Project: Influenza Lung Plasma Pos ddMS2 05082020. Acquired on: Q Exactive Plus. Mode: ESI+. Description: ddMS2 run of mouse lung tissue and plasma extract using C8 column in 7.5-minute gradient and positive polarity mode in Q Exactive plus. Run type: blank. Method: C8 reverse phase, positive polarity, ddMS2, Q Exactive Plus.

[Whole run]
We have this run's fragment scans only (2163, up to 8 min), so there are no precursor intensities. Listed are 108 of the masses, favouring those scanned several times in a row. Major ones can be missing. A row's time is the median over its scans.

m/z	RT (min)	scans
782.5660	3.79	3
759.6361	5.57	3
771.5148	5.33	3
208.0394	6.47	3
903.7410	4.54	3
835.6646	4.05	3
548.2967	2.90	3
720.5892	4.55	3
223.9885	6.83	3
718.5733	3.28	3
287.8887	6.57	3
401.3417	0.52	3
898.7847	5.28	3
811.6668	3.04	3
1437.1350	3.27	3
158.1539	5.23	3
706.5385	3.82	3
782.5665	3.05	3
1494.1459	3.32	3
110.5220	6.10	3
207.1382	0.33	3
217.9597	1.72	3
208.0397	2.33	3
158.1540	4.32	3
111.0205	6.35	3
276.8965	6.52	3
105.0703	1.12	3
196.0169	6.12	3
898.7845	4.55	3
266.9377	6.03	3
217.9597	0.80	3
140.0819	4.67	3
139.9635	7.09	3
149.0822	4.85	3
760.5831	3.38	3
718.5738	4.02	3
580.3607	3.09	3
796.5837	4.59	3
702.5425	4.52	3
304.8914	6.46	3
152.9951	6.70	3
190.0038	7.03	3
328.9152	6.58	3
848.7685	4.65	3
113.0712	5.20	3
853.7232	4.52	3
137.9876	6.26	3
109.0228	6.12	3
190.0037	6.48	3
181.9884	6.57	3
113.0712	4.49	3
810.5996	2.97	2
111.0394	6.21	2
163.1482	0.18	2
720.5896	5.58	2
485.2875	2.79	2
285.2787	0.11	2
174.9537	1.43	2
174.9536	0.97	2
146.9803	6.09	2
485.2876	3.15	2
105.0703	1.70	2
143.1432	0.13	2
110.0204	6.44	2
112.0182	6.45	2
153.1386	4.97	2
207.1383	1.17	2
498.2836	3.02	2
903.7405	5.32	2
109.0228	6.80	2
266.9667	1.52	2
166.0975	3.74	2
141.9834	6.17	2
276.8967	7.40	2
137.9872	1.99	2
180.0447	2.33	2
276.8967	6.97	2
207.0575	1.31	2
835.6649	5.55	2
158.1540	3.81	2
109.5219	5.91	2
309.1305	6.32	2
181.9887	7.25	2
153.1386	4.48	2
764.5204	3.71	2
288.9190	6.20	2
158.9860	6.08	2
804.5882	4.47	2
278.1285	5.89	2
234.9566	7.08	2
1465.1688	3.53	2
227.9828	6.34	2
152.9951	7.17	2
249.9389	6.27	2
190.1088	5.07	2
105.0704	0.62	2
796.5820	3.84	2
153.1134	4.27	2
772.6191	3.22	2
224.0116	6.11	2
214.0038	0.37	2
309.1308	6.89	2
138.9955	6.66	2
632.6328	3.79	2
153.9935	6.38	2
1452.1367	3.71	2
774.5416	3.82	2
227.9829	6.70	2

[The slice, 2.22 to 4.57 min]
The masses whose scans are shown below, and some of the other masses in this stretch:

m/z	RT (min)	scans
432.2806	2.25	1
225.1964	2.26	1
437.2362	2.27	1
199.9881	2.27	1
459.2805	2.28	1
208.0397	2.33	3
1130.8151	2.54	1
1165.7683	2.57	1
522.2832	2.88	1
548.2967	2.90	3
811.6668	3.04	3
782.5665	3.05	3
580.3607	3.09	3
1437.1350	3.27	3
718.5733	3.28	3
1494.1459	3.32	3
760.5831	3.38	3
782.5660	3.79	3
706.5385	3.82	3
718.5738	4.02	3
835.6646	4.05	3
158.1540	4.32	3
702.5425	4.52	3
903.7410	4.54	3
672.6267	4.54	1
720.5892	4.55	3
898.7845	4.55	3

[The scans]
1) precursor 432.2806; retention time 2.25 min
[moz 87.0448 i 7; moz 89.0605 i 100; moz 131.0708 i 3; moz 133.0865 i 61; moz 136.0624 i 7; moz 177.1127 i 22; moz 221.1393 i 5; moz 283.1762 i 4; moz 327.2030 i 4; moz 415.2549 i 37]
Likely Nonaethylene glycol, OCCOCCOCCOCCOCCOCCOCCOCCOCCO (C18H38O10, [M+NH4]+). Likely class: Organooxygen compounds.
Ranked candidates for C18H38O10 [M+NH4]+: Nonaethylene glycol, OCCOCCOCCOCCOCCOCCOCCOCCOCCO (88%); not listed (12%)

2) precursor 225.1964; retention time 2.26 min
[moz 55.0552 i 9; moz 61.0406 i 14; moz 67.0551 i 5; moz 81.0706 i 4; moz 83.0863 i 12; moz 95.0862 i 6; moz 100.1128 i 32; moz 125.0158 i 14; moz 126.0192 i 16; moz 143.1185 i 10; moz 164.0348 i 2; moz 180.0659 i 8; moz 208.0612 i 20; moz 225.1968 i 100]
[M+H]+ of C13H24N2O; best candidate, uncertain: Dicyclohexylurea, O=C(NC1CCCCC1)NC1CCCCC1. Likely class: Organic carbonic acids and derivatives.
Ranked candidates for C13H24N2O [M+H]+: Dicyclohexylurea, O=C(NC1CCCCC1)NC1CCCCC1 (53%); not listed (47%)

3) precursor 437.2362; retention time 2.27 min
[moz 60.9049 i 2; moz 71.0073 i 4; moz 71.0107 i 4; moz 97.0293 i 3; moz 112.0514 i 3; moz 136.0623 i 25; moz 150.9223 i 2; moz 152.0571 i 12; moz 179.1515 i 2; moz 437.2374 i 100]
Appears at about the same time as scan 1, and together they fit one molecule, C18H38O10, as [M+NH4]+ there and [M+Na]+ here. That would make the ion C18H38NaO10+.

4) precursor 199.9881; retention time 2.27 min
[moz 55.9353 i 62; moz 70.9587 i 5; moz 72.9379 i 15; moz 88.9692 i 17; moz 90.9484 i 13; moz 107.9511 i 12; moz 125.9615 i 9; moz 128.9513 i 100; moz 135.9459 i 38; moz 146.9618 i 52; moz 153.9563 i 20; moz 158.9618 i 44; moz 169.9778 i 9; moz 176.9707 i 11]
Likely inorganic or metal-containing ion.

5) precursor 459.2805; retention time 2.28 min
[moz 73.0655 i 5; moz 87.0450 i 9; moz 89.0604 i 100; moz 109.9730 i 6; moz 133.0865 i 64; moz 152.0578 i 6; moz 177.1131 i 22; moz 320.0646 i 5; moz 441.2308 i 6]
decaethylene glycol, OCCOCCOCCOCCOCCOCCOCCOCCOCCOCCO; C20H42O11, [M+H]+. No standard was run. Likely class: Organooxygen compounds.
Ranked candidates for C20H42O11 [M+H]+: decaethylene glycol, OCCOCCOCCOCCOCCOCCOCCOCCOCCOCCO (90%); not listed (10%)

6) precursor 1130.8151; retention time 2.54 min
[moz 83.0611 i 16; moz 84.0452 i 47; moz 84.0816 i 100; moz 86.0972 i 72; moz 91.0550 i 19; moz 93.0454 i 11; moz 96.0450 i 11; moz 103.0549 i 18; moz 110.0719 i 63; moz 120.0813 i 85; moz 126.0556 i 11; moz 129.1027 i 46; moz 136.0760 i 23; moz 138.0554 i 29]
Small ions: 120.0813 C8H10N+, 110.0719 C5H8N3+, 86.0972 C5H12N+, 84.0816 C5H10N+, 84.0452 C4H6NO+. Formula: undetermined. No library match.

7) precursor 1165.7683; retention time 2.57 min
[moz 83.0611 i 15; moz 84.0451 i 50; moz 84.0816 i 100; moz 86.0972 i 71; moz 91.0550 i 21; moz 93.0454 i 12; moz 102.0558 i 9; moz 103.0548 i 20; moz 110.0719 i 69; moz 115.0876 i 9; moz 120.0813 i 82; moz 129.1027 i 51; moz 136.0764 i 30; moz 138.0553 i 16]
Small ions: 120.0813 C8H10N+, 110.0719 C5H8N3+, 86.0972 C5H12N+, 84.0816 C5H10N+, 84.0451 C4H6NO+. Formula: undetermined. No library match.

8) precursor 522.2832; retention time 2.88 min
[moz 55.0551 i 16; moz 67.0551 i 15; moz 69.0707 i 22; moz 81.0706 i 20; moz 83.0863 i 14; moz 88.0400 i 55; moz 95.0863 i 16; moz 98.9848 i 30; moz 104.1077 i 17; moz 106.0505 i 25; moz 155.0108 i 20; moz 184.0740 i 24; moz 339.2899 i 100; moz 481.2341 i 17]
Probably LPS 18:2, C24H44NO9P, as [M+H]+.

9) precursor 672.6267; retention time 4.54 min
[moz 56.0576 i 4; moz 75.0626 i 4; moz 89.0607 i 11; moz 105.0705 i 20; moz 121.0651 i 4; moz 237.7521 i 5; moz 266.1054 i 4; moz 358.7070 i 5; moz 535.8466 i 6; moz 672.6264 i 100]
Small ions: 105.0705 C8H9+, 89.0607 C4H9O2+. Ranked ion formulas (unconfirmed): C44H82NO3+, score 0.30. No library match.

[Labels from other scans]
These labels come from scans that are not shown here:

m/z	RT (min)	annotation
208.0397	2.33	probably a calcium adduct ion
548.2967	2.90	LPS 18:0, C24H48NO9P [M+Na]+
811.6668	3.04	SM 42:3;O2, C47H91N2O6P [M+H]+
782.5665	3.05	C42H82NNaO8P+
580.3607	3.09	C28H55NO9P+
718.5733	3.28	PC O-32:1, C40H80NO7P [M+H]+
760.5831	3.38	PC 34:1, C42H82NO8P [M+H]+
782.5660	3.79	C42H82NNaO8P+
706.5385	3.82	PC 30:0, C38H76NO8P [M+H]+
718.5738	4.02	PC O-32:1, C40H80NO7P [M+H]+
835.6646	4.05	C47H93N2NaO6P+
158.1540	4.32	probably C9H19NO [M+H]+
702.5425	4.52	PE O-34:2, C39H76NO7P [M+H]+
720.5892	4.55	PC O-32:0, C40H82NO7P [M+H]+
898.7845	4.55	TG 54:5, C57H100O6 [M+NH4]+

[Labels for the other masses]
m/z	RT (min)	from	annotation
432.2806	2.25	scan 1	likely Nonaethylene glycol, C18H38O10 [M+NH4]+, usually a lab contaminant
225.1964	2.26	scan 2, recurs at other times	tentatively Dicyclohexylurea, C13H24N2O [M+H]+, usually a lab contaminant (perhaps background, or a peak's tail)
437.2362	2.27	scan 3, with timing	probably [M+Na]+ of the molecule that gives 432.2806 (likely Nonaethylene glycol), usually a lab contaminant
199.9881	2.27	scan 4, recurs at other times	probably an inorganic or metal-containing ion (perhaps background, or a peak's tail)
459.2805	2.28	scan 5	decaethylene glycol, C20H42O11 [M+H]+, usually a lab contaminant
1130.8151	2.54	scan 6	not assigned
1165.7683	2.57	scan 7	not assigned
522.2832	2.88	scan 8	likely LPS 18:2, C24H44NO9P [M+H]+
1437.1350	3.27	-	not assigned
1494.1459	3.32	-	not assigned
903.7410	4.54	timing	probably [M+Na]+ of the molecule that gives 898.7845 (TG 54:5)
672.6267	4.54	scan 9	not assigned

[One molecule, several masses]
- At 2.25 min, 2 masses probably come from one molecule, likely Nonaethylene glycol (C18H38O10), usually a lab contaminant: 432.2806 [M+NH4]+ and 437.2362 [M+Na]+.
- At 4.55 min, 2 masses probably come from one molecule, TG 54:5 (C57H100O6): 898.7845 [M+NH4]+ and 903.7410 [M+Na]+.